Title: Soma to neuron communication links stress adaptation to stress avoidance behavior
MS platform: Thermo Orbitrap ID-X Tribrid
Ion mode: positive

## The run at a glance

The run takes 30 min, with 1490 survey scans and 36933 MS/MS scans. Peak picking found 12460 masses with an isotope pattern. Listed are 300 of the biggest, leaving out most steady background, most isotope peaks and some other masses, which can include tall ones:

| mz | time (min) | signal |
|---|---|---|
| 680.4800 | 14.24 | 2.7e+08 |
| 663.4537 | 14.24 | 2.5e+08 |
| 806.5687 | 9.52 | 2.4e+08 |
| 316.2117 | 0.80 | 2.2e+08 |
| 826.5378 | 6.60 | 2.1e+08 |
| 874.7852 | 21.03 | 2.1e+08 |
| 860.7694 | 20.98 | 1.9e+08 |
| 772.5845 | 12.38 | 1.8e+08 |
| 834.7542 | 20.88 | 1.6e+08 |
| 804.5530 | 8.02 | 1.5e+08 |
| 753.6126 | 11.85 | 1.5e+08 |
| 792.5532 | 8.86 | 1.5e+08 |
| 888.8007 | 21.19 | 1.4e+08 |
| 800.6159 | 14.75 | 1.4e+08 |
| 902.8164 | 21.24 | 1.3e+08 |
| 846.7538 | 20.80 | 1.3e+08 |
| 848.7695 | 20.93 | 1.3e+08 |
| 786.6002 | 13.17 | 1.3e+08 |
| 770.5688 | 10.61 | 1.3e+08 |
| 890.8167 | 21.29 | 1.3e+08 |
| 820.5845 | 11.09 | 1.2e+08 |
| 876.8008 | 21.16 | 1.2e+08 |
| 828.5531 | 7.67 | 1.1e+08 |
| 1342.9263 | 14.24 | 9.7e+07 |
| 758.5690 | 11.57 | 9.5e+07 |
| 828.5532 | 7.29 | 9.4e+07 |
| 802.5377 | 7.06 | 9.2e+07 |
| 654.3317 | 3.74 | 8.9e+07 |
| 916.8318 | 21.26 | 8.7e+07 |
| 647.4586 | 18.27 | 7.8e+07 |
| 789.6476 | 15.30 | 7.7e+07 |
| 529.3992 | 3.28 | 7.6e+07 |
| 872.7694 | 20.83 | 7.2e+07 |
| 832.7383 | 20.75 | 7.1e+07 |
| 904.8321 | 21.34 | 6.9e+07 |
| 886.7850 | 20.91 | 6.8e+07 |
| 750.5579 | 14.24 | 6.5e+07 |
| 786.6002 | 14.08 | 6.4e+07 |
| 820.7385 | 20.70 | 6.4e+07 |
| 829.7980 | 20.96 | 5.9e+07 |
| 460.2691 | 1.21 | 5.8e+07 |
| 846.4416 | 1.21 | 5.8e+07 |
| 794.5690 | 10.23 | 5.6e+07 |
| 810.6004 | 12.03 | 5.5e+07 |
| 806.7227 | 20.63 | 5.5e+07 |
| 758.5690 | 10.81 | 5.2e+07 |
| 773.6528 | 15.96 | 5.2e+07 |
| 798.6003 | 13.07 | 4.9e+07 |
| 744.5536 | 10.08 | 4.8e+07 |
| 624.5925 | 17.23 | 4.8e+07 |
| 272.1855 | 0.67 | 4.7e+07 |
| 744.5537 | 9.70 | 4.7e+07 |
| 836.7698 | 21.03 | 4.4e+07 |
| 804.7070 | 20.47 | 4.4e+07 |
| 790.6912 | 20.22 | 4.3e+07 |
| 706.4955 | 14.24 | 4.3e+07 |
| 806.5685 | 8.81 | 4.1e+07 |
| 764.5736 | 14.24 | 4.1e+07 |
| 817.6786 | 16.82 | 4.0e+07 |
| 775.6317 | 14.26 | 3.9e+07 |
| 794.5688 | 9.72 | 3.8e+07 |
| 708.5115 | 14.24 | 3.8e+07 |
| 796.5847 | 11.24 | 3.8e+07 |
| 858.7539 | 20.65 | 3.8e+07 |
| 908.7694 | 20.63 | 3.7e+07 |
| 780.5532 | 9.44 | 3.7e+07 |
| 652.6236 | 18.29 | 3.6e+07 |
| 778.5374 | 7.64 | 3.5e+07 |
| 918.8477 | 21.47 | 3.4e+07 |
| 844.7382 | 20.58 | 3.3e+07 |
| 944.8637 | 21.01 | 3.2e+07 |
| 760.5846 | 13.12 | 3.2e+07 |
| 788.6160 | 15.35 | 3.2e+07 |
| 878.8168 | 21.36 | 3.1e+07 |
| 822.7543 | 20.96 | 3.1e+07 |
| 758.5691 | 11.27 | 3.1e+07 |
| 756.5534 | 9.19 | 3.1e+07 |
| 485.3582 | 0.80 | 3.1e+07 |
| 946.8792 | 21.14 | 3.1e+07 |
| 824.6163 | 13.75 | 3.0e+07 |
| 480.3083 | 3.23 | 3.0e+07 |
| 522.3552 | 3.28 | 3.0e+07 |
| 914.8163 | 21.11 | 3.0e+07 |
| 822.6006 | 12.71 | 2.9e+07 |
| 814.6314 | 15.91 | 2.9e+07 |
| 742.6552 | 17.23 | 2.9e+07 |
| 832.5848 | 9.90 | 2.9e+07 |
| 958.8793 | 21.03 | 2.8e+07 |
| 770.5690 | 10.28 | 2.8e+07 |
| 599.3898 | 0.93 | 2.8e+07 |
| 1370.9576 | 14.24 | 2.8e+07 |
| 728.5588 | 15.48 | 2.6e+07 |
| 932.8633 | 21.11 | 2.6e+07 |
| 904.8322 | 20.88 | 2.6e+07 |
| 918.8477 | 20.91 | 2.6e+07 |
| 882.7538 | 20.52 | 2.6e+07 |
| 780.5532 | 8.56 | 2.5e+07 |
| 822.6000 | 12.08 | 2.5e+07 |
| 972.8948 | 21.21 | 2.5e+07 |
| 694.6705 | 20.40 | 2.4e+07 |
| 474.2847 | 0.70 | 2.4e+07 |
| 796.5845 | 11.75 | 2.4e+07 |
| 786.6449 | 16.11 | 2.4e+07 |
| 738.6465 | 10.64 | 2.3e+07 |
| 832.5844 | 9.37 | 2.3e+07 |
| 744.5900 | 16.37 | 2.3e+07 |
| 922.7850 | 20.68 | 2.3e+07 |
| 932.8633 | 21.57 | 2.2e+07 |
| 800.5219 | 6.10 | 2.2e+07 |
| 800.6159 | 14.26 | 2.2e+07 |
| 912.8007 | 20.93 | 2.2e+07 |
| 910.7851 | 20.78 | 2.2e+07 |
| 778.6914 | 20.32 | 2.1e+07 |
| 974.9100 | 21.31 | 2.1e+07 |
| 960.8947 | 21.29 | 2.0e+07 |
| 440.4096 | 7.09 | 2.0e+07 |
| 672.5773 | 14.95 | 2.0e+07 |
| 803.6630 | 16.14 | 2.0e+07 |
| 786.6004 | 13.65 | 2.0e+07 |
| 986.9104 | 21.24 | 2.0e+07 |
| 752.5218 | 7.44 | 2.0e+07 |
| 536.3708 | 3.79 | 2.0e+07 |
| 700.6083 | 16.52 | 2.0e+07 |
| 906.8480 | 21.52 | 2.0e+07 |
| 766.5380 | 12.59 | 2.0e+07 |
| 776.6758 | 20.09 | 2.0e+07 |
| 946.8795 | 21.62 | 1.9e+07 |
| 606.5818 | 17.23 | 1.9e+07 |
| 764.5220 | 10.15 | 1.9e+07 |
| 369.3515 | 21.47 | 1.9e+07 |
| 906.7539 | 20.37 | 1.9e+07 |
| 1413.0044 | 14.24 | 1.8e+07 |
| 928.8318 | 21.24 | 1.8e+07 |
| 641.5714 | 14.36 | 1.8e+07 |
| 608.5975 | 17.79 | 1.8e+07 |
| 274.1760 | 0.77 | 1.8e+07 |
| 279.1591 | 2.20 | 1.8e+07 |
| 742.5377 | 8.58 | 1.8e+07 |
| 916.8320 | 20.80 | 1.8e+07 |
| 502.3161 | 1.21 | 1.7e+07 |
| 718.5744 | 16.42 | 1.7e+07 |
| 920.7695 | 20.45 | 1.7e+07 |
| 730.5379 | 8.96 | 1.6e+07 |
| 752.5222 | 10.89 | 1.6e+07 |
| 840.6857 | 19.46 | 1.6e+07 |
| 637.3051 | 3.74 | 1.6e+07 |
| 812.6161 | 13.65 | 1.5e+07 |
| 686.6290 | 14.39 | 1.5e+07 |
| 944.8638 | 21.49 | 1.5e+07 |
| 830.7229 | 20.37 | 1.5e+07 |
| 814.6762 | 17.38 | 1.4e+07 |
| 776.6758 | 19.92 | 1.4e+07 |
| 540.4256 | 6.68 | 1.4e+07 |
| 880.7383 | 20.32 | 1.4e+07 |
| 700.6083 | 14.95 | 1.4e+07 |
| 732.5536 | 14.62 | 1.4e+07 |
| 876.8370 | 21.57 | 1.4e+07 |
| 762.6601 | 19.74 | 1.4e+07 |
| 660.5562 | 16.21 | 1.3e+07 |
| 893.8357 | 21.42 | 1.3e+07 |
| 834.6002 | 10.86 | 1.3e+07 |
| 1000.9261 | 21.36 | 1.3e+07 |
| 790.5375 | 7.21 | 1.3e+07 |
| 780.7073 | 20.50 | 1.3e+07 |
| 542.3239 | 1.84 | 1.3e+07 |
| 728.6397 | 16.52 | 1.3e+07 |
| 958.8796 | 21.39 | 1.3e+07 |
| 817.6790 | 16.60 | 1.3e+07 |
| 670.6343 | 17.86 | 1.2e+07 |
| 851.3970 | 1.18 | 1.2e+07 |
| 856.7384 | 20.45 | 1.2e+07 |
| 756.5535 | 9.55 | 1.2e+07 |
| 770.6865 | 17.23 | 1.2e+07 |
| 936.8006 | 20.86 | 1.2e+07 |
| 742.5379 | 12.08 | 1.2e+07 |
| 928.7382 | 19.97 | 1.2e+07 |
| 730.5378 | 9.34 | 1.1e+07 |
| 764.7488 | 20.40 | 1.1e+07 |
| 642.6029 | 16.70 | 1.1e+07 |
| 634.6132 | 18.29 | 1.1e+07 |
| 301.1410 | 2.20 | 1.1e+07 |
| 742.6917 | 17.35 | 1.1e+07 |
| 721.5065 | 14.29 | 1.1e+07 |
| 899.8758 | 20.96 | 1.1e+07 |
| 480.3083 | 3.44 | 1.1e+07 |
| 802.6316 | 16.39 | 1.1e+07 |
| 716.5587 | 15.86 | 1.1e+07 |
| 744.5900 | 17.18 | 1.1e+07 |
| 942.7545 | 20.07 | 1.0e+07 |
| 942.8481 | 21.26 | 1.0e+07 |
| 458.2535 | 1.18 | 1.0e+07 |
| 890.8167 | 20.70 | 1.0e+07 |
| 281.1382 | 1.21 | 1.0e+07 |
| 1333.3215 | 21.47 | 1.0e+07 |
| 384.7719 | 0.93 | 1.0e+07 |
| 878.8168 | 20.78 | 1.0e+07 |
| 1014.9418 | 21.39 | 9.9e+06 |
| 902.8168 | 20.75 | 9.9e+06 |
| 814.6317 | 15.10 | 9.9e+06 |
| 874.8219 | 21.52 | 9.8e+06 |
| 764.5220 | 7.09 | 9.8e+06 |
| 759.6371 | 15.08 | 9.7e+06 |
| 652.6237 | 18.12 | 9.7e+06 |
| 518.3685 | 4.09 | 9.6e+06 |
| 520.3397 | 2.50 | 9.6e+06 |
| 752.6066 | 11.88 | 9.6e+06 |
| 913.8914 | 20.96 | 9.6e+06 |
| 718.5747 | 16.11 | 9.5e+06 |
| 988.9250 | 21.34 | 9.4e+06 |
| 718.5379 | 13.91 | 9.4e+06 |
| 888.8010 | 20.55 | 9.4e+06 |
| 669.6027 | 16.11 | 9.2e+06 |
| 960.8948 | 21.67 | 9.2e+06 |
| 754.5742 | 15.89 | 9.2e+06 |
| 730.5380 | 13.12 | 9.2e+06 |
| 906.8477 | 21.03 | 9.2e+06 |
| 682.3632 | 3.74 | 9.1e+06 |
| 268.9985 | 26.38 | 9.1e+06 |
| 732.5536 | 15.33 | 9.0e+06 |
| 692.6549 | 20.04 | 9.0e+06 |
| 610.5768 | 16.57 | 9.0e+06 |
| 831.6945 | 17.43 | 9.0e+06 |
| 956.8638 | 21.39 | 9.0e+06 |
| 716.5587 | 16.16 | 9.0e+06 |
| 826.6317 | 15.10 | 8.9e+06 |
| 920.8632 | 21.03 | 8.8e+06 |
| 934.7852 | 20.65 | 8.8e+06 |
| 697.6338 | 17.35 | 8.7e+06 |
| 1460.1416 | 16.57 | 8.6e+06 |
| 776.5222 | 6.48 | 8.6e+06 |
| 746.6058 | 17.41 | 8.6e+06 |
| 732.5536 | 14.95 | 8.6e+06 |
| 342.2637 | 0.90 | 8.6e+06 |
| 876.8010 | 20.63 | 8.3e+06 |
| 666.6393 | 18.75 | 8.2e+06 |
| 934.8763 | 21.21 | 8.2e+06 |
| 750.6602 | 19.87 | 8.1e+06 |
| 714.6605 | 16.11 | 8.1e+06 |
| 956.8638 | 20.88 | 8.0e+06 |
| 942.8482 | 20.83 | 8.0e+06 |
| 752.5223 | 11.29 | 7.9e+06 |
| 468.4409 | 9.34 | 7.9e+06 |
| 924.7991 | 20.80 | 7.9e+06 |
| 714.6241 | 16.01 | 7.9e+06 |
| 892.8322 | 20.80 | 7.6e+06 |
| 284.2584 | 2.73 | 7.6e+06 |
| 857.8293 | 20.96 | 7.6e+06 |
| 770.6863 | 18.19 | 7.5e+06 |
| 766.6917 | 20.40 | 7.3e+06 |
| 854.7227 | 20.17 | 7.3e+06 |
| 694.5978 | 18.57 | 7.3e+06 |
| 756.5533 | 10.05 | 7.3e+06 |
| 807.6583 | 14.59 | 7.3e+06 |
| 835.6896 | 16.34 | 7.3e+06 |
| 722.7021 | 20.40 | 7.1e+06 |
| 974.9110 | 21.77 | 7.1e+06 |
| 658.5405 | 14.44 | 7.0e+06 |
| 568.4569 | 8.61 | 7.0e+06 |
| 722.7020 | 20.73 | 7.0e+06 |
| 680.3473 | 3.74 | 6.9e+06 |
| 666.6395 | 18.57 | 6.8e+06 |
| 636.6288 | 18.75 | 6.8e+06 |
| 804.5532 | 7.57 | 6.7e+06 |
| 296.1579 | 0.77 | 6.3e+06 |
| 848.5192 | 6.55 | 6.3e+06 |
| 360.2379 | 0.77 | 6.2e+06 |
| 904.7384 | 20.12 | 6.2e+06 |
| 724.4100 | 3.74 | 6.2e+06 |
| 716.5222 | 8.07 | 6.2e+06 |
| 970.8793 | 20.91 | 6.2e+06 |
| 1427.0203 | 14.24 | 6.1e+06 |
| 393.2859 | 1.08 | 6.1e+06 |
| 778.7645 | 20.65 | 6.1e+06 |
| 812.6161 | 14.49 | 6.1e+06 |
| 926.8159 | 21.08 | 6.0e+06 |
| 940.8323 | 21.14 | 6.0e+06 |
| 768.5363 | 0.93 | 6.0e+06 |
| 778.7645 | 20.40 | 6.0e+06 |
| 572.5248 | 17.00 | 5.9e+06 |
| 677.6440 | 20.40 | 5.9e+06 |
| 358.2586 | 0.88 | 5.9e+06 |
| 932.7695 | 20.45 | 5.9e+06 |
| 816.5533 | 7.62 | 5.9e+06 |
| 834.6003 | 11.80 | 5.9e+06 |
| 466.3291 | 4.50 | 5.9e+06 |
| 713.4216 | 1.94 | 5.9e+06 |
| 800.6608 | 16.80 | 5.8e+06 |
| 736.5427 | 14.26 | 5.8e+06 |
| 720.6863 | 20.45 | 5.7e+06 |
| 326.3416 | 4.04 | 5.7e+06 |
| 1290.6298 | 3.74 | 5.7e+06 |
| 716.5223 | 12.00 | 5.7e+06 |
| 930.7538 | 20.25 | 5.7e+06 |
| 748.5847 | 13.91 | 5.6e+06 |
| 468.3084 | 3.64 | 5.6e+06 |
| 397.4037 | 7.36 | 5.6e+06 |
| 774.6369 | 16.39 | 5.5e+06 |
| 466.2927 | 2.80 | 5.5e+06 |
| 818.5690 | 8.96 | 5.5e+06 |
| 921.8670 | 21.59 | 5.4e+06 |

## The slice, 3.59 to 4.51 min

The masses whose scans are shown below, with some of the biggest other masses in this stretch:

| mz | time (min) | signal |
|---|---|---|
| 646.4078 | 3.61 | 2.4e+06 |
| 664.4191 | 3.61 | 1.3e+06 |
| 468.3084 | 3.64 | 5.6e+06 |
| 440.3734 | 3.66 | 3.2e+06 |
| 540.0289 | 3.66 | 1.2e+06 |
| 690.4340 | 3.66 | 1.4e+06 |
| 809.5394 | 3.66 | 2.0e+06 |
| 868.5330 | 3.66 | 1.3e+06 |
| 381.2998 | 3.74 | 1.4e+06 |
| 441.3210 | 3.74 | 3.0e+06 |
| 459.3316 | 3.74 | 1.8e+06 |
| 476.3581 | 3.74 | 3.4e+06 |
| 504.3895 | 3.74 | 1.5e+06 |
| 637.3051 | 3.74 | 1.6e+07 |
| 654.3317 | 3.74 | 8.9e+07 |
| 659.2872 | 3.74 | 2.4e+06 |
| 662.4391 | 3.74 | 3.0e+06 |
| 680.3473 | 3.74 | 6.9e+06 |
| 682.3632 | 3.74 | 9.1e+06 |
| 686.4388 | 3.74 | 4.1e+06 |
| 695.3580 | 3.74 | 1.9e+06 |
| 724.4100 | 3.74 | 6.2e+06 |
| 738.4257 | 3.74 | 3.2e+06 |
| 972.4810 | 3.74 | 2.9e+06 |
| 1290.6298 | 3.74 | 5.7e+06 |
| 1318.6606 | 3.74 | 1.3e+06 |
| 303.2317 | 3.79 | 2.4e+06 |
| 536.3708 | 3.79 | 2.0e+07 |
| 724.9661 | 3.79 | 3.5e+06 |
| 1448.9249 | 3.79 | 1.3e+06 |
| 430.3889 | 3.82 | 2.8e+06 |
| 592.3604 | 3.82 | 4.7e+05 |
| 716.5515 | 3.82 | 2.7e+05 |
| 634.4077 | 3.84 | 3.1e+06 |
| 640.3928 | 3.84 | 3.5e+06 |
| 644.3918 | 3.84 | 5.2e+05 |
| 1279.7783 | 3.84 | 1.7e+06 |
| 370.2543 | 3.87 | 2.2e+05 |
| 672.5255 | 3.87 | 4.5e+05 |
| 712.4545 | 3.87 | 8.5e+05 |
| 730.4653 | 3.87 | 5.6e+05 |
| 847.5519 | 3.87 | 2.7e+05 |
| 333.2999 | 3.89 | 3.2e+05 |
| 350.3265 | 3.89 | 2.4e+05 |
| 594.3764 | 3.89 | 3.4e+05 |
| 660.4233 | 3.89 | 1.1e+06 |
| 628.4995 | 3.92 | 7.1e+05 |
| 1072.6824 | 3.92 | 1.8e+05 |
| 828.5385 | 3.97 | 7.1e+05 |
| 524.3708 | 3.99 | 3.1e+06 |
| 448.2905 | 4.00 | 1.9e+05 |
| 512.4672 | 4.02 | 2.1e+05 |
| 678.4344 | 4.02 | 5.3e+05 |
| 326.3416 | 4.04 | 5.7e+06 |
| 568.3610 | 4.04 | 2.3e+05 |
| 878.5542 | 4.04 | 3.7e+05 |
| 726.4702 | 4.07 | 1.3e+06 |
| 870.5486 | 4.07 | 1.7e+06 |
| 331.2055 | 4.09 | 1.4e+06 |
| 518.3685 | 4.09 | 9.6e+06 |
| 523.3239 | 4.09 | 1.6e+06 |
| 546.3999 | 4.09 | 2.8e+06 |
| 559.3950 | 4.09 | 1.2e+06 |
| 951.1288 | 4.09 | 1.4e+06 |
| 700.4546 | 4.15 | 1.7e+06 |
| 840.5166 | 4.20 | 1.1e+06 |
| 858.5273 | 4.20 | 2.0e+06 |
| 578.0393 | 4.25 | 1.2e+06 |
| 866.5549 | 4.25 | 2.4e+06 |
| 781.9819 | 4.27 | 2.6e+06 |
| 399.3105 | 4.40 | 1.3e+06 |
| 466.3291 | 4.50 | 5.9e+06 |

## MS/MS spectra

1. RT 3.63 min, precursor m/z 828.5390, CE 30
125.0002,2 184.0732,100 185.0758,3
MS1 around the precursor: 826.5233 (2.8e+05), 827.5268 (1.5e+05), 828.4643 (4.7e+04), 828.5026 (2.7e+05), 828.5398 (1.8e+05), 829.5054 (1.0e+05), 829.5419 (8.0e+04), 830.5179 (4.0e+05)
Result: Tentatively CCCCCC=CCC1C(=CC2OC2CCCC(=O)OC(COC(=O)CCCCCCCCCCCCCCC)COP(=O)([O-])OCC[N+](C)(C)C)C(=O)CC1O or a related isomer (C44H78NO11P, [M+H]+). Class: Glycerophospholipids. The spectrum may be mixed.
Possible structures for C44H78NO11P [M+H]+ (probability):
  CCCCCC=CCC1C(=CC2OC2CCCC(=O)OC(COC(=O)CCCCCCCCCCCCCCC)COP(=O)([O-])OCC[N+](C)(C)C)C(=O)CC1O 0.41
  CCCCCCC=CCCCCCCCC(=O)OCC(COP(=O)([O-])OCC[N+](C)(C)C)OC(=O)CCCC=CCC1C(=O)CC(O)C1C=CC(O)CCCCC 0.03
  none of these 0.56
Fragment ions:
  184.0732 C5H15NO4P+

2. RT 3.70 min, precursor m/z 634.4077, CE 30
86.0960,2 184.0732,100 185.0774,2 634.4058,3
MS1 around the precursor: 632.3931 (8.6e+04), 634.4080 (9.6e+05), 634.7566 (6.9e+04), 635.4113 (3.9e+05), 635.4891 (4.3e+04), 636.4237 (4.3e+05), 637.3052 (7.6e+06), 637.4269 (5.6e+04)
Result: A weak lead: PC 24:2;O, C32H60NO9P, [M+H]+.
Fragment ions:
  184.0732 C5H15NO4P+
  634.4058 C32H61NO9P+ (precursor)

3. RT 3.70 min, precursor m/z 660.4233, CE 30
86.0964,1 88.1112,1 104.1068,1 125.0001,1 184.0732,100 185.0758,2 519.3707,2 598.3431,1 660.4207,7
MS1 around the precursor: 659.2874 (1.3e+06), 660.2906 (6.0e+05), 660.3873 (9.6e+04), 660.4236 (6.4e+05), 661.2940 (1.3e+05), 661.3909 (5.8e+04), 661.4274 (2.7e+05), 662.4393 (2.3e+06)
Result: A weak lead: PS 28:1, C34H64NO10P, [M+H-H2O]+. A better scan would help confirm this. The spectrum may be mixed.
Fragment ions:
  184.0732 C5H15NO4P+
  660.4207 C34H63NO9P+ (precursor)

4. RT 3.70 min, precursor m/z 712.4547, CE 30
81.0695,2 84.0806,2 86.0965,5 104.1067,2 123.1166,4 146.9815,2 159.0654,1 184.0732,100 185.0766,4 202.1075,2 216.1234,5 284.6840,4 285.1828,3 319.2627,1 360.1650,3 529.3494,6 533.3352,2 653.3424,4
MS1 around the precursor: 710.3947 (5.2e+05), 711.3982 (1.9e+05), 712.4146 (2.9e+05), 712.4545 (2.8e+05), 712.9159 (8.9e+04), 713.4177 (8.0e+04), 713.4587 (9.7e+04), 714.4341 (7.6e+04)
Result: A weak lead: PS O-32:5, C38H66NO9P, [M+H]+. The spectrum may be mixed.
Fragment ions:
  86.0965 C5H12N+
  184.0732 C5H15NO4P+
  216.1234 C10H18NO4+
  529.3494 C25H54O9P+

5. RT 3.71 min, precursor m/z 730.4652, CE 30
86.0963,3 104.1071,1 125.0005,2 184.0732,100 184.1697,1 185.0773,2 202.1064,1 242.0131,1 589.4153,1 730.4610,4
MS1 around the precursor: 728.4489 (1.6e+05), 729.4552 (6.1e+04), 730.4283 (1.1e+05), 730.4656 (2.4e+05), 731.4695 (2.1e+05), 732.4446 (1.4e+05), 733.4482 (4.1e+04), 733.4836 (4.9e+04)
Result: Likely formula C38H68NO10P ([M+H]+, ion C38H69NO10P+). Class: Glycerophospholipids.
Fragment ions:
  184.0732 C5H15NO4P+
  730.4610 C38H69NO10P+ (precursor)

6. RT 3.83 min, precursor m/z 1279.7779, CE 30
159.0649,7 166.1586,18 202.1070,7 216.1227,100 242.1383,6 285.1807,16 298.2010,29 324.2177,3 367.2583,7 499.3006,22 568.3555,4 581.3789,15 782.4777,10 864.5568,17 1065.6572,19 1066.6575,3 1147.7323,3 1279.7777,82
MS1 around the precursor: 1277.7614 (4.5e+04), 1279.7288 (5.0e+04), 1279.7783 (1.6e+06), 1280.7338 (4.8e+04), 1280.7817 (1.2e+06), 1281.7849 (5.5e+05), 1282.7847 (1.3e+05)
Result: Small ions: 166.1586 C11H20N+, 159.0649 C7H11O4+.

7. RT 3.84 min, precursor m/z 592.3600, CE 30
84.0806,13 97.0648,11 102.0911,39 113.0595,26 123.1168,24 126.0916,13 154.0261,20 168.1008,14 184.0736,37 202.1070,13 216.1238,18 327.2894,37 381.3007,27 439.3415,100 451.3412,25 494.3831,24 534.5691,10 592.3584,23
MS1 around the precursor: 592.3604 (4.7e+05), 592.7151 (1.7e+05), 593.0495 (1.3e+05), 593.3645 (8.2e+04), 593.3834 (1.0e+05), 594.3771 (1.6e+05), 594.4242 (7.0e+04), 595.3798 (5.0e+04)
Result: Tentative formulas, best first: C29H55NO9P+, score 0.61. The first would be C29H54NO9P as [M+H]+. Assuming C29H55NO9P+: fragments: 494.3831 C29H52NO5+, 451.3412 C27H47O5+, 439.3415 C26H47O5+, 327.2894 C20H39O3+, 202.1070 C9H16NO4+, 184.0736 C5H15NO4P+, 168.1008 C9H14NO2+, 154.0261 C3H9NO4P+, 126.0916 C7H12NO+, 123.1168 C9H15+, 113.0595 C6H9O2+, 102.0911 C5H12NO+, 97.0648 C6H9O+, 84.0806 C5H10N+. Losses from the precursor: H3PO4 to 494.3831, C2H8NO4P to 451.3412.

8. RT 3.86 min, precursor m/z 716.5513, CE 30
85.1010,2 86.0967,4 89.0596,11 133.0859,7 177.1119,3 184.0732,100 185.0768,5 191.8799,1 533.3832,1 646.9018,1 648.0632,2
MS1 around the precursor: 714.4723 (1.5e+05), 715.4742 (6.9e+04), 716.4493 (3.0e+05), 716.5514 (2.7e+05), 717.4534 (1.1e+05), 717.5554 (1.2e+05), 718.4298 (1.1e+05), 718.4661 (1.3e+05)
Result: Small ions: 133.0859 C6H13O3+, 89.0596 C4H9O2+. The spectrum may be mixed.

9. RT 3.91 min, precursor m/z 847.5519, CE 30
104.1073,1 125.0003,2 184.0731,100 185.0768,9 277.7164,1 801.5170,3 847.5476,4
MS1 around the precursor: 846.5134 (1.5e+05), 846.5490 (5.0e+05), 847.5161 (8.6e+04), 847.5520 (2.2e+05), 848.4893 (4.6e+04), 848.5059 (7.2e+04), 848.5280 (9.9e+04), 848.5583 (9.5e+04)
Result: Best ion formula, uncertain: C44H81NO12P+. What was isolated is the M+1 isotope of that ion.

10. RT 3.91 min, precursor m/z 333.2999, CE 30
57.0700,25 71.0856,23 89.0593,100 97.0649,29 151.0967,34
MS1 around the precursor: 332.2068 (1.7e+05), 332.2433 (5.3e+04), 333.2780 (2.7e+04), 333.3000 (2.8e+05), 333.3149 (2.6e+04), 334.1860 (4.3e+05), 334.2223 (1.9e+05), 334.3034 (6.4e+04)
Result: Tentatively 2-[2-(2-tridecoxyethoxy)ethoxy]ethanol, CCCCCCCCCCCCCOCCOCCOCCO or a related isomer (C19H40O4, [M+H]+). Class: Organooxygen compounds.
Fragment ions:
  57.0700 C4H9+
  71.0856 C5H11+
  97.0649 C6H9O+
  151.0967 C6H15O4+

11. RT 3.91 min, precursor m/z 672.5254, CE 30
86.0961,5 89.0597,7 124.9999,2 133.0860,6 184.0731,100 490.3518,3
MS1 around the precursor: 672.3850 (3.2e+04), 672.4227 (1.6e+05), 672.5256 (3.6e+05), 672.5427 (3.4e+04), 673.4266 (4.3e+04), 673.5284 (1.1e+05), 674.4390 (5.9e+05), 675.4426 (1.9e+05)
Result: Small ions: 133.0860 C6H13O3+, 89.0597 C4H9O2+.

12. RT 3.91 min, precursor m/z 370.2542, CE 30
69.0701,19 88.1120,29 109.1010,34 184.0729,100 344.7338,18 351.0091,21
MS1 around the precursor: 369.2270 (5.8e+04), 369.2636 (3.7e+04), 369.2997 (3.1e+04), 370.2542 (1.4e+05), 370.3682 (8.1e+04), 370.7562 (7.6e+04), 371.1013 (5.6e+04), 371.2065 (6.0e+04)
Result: Small ions: 109.1010 C8H13+, 88.1120 C5H14N+, 69.0701 C5H9+. The spectrum may be mixed.

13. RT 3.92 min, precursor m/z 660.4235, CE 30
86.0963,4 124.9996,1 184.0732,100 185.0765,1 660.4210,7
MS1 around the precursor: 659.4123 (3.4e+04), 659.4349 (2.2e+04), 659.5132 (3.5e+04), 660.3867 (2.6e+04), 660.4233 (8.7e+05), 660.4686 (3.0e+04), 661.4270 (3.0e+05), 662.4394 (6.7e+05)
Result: A weak lead: PS O-28:3, C34H62NO9P, [M+H]+. A better scan would help confirm this.
Fragment ions:
  184.0732 C5H15NO4P+
  660.4210 C34H63NO9P+ (precursor)

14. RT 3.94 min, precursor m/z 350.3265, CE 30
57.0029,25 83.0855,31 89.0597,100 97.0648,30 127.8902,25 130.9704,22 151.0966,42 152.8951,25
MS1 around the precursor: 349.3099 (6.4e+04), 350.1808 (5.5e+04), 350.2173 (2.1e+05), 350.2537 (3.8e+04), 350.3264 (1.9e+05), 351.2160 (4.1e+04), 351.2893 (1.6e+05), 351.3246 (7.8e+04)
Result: Comes out with scan 10, and together they fit one molecule, C19H40O4, as [M+H]+ there and [M+NH4]+ here. Tentatively 2-[2-(2-tridecoxyethoxy)ethoxy]ethanol, CCCCCCCCCCCCCOCCOCCOCCO or a related isomer (C19H40O4, [M+NH4]+). The spectrum may be mixed.
Fragment ions:
  83.0855 C6H11+
  97.0648 C6H9O+
  151.0966 C6H15O4+

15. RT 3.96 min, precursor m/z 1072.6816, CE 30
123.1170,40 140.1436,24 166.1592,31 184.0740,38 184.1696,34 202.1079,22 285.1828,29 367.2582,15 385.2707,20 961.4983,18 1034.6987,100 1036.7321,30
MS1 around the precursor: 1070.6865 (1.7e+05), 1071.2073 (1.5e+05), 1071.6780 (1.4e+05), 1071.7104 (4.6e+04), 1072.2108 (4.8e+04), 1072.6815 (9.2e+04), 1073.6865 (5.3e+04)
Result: Small ions: 166.1592 C11H20N+, 140.1436 C9H18N+, 123.1170 C9H15+.

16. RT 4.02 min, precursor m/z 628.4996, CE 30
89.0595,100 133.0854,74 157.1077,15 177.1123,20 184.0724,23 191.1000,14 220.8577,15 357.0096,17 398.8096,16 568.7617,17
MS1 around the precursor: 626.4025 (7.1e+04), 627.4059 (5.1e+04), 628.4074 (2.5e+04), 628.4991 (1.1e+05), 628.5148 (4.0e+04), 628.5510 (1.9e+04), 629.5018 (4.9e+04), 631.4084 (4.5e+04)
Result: Tentatively CCCCCCCCCCCCCCOCCOCCOCCOCCOCCOCCOCCOCCOCCO or a related isomer (C32H66O10, [M+NH4]+). Class: Organooxygen compounds.
Fragment ions:
  89.0595 C4H9O2+
  133.0854 C6H13O3+
  177.1123 C8H17O4+

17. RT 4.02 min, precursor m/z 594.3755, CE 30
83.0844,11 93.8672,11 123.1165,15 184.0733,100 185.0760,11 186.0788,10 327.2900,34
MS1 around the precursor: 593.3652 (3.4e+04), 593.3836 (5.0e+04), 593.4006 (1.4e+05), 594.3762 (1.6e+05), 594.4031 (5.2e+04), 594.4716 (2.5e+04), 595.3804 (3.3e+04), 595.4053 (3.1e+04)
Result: A weak lead: PS O-23:1, C29H56NO9P, [M+H]+. A better scan would help confirm this.
Fragment ions:
  83.0844 C6H11+
  123.1165 C9H15+
  184.0733 C5H15NO4P+

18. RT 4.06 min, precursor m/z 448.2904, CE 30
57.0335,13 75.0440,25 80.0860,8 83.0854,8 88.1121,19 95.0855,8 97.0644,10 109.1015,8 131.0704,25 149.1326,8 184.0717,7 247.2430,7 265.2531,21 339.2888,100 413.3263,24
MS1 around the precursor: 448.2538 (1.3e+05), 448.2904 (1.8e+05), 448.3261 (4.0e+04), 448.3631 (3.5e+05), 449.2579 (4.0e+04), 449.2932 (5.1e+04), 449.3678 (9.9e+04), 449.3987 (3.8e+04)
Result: Tentative formulas, best first: C22H42NO8+, score 0.71. Assuming C22H42NO8+: fragment formulas: 339.2888 C21H39O3+, 265.2531 C18H33O+, 149.1326 C11H17+, 131.0704 C6H11O3+, 109.1015 C8H13+, 97.0644 C6H9O+, 95.0855 C7H11+, 83.0854 C6H11+, 75.0440 C3H7O2+, 57.0335 C3H5O+. The spectrum may be mixed.

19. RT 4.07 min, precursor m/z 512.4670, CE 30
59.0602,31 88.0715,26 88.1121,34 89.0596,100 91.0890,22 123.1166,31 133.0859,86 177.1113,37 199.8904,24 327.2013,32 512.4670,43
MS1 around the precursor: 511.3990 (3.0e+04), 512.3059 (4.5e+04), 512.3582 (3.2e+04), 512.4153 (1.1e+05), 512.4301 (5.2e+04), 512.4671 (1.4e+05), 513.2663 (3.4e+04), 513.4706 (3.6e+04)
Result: Best ion formula, uncertain: C31H62NO4+. This spectrum alone may not be enough to confirm it. The spectrum may be mixed.
Fragment ions:
  88.1121 C5H14N+
  123.1166 C9H15+
  512.4670 C31H62NO4+ (precursor)

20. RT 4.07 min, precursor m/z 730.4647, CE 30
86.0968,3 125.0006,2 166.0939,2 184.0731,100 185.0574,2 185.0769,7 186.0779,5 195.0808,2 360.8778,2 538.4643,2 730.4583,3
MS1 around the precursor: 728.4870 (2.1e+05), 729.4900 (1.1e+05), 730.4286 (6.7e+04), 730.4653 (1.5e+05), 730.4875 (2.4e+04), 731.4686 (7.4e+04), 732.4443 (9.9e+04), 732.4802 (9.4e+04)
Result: Likely formula C38H68NO10P ([M+H]+, ion C38H69NO10P+).
Fragment ions:
  184.0731 C5H15NO4P+
  730.4583 C38H69NO10P+ (precursor)

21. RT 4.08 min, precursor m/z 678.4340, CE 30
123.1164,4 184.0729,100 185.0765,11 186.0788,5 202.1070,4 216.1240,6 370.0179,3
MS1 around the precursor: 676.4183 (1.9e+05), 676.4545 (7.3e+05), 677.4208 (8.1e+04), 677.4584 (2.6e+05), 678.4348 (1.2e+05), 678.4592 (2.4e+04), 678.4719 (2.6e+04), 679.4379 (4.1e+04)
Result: A weak lead: PC 26:2;O2, C34H64NO10P, [M+H]+.
Fragment ions:
  123.1164 C9H15+
  184.0729 C5H15NO4P+

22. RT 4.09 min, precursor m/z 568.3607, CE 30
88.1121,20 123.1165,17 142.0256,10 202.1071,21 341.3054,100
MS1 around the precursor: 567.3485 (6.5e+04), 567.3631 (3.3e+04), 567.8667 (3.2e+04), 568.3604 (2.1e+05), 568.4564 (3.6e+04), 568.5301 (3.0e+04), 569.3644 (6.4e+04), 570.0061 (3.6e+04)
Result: Tentative formulas, best first: C27H55NO9P+, score 0.82; C32H51NNaO6+, score 0.08. The first would be C27H54NO9P as [M+H]+. Assuming C27H55NO9P+: assigned ions: 341.3054 C21H41O3+, 202.1071 C9H16NO4+, 142.0256 C2H9NO4P+, 123.1165 C9H15+, 88.1121 C5H14N+.

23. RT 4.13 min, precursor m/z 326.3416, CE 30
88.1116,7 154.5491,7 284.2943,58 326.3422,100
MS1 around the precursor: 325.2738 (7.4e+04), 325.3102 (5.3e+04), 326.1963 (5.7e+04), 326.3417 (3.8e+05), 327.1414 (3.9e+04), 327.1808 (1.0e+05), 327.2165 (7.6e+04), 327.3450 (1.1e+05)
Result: Composition C21H44NO+; not identified further. A better scan would help confirm this.
Possible structures for C21H43NO [M+H]+ (probability):
  N-ethyl-N-propan-2-ylhexadecanamide, CCCCCCCCCCCCCCCC(=O)N(CC)C(C)C 0.07
  N-propan-2-yloctadecanamide, CCCCCCCCCCCCCCCCCC(=O)NC(C)C 0.06
  none of these 0.87
Fragment ions:
  88.1116 C5H14N+
  284.2943 C18H38NO+ (C3H6 lost)
  326.3422 C21H44NO+ (precursor)

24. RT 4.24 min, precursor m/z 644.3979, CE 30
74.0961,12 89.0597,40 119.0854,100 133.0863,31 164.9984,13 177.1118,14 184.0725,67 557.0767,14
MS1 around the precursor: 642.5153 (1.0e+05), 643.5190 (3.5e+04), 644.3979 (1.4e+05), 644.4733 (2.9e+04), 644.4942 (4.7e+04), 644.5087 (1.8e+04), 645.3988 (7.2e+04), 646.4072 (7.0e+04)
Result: Tentative formulas, best first: C31H59NNaO11+, score 0.33. Small ions: 119.0854 C9H11+, 89.0597 C4H9O2+, 74.0961 C4H12N+. Commonly read as 89.0597 (polyethylene glycol unit), though other structures fit.

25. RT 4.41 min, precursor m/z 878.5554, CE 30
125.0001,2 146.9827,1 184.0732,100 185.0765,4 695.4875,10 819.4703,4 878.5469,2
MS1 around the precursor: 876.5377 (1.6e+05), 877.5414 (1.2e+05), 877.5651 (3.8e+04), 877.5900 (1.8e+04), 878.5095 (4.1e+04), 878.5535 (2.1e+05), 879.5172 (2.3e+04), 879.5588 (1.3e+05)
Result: Best ion formula, uncertain: C48H81NO11P+.
Fragment ions:
  184.0732 C5H15NO4P+
  695.4875 C43H67O7+
  878.5469 C48H81NO11P+ (precursor)

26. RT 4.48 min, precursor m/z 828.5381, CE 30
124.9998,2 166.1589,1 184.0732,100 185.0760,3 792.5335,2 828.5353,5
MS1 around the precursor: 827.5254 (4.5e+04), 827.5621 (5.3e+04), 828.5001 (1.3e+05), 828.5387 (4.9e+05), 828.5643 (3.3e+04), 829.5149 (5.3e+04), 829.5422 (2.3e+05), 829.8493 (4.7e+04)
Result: Tentatively CCCCCC=CCC1C(=CC2OC2CCCC(=O)OC(COC(=O)CCCCCCCCCCCCCCC)COP(=O)([O-])OCC[N+](C)(C)C)C(=O)CC1O or a related isomer (C44H78NO11P, [M+H]+). Class: Glycerophospholipids.
Possible structures for C44H78NO11P [M+H]+ (probability):
  CCCCCC=CCC1C(=CC2OC2CCCC(=O)OC(COC(=O)CCCCCCCCCCCCCCC)COP(=O)([O-])OCC[N+](C)(C)C)C(=O)CC1O 0.41
  CCCCCCC=CCCCCCCCC(=O)OCC(COP(=O)([O-])OCC[N+](C)(C)C)OC(=O)CCCC=CCC1C(=O)CC(O)C1C=CC(O)CCCCC 0.03
  none of these 0.56
Fragment ions:
  184.0732 C5H15NO4P+
  828.5353 C44H79NO11P+ (precursor)

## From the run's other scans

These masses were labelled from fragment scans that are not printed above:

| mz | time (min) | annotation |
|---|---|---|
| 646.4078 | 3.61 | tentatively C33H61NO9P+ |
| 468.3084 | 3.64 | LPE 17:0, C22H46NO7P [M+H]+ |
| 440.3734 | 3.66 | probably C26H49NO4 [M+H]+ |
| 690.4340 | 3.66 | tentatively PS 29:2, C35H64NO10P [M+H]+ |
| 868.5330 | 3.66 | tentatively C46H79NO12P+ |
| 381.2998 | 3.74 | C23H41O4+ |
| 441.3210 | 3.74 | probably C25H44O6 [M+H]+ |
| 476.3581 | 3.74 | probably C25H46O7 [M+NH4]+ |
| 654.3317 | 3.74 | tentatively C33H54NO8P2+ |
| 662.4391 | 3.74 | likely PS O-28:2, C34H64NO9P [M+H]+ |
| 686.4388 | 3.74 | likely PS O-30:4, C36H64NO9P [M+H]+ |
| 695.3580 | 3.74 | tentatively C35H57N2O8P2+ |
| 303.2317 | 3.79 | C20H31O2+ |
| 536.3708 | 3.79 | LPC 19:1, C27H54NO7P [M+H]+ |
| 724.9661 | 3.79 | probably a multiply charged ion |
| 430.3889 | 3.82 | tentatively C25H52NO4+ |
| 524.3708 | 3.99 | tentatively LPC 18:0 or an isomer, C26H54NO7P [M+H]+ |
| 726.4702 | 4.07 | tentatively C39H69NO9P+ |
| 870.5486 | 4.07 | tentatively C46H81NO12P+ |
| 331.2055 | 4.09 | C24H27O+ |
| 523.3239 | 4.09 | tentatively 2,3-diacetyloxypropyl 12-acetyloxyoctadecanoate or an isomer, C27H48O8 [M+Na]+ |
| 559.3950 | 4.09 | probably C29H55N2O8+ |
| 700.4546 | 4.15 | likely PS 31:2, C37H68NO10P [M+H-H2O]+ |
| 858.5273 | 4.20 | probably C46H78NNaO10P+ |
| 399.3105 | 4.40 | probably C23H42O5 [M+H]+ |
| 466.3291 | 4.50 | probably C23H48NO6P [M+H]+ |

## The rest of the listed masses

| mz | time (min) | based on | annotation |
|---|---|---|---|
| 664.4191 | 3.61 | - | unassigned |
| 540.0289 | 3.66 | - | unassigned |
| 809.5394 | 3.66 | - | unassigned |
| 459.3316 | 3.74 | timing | probably [M+H]+ of the molecule that gives 476.3581 (C25H46O7) |
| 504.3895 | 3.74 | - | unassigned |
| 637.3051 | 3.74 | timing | probably [M+H]+ of the molecule that gives 654.3317 (tentatively C33H50O8P2) |
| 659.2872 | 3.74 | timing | probably [M+Na]+ of the molecule that gives 654.3317 (tentatively C33H50O8P2) |
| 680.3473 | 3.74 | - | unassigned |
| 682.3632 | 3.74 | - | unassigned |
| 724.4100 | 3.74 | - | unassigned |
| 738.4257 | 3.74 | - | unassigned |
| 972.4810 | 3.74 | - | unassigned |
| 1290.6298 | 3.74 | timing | probably [2M+NH4]+ of the molecule that gives 654.3317 (tentatively C33H50O8P2) |
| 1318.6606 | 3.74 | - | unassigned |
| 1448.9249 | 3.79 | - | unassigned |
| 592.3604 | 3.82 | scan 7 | unassigned |
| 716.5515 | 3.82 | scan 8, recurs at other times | unassigned (perhaps background, or a peak's tail) |
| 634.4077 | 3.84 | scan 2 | tentatively PC 24:2;O, C32H60NO9P [M+H]+ |
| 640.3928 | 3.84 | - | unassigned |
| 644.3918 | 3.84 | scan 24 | unassigned |
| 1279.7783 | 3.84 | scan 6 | unassigned |
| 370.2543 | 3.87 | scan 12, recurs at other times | unassigned (perhaps background, or a peak's tail) |
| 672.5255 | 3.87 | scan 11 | unassigned |
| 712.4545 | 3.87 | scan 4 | tentatively PS O-32:5, C38H66NO9P [M+H]+ (the spectrum may be mixed) |
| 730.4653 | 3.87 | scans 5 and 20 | probably C38H68NO10P [M+H]+ |
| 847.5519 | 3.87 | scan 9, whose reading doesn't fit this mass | unassigned |
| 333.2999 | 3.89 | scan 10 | tentatively 2-[2-(2-tridecoxyethoxy)ethoxy]ethanol or an isomer, C19H40O4 [M+H]+, usually a lab contaminant |
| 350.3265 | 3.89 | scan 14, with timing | probably [M+NH4]+ of the molecule that gives 333.2999 (tentatively 2-[2-(2-tridecoxyethoxy)ethoxy]ethanol or an isomer), usually a lab contaminant |
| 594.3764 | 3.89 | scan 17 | tentatively PS O-23:1, C29H56NO9P [M+H]+ |
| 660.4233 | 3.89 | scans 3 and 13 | tentatively PS 28:1, C34H64NO10P [M+H-H2O]+ (the spectrum may be mixed) |
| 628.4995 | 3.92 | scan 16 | tentatively CCCCCCCCCCCCCCOCCOCCOCCOCCOCCOCCOCCOCCOCCO or an isomer, C32H66O10 [M+NH4]+, usually a lab contaminant |
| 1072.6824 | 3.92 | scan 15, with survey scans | probably an isotope peak of 1069.6816 |
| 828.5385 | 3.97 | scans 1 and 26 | tentatively CCCCCC=CCC1C(=CC2OC2CCCC(=O)OC(COC(=O)CCCCCCCCCCCCCCC)COP(=O)([O-])OCC[N+](C)(C)C)C(=O)CC1O or an isomer, C44H78NO11P [M+H]+ (the spectrum may be mixed) |
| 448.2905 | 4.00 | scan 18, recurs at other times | unassigned (perhaps background, or a peak's tail) |
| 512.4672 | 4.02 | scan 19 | tentatively C31H62NO4+ (the spectrum may be mixed) |
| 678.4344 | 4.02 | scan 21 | tentatively PC 26:2;O2, C34H64NO10P [M+H]+ |
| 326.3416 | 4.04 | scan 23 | probably C21H44NO+ |
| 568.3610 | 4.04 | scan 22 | unassigned |
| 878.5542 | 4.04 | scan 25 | tentatively C48H81NO11P+ |
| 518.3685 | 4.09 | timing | probably [M+NH4]+ of the molecule that gives 523.3239 (C27H48O8) |
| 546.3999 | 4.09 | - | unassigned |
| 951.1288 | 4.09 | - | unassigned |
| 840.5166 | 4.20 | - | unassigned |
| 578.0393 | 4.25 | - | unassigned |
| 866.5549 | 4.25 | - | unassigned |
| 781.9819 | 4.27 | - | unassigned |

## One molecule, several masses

- At 3.74 min, 2 masses probably come from one molecule, C25H46O7: 476.3581 [M+NH4]+ and 459.3316 [M+H]+.
- At 3.74 min, 4 masses probably come from one molecule, C33H50O8P2: 654.3317 [M+NH4]+, 637.3051 [M+H]+, 659.2872 [M+Na]+ and 1290.6298 [2M+NH4]+.
- At 3.89 min, 2 masses probably come from one molecule, tentatively 2-[2-(2-tridecoxyethoxy)ethoxy]ethanol or an isomer (C19H40O4), usually a lab contaminant: 333.2999 [M+H]+ and 350.3265 [M+NH4]+.
- At 4.09 min, 2 masses probably come from one molecule, tentatively 2,3-diacetyloxypropyl 12-acetyloxyoctadecanoate or an isomer (C27H48O8): 523.3239 [M+Na]+ and 518.3685 [M+NH4]+.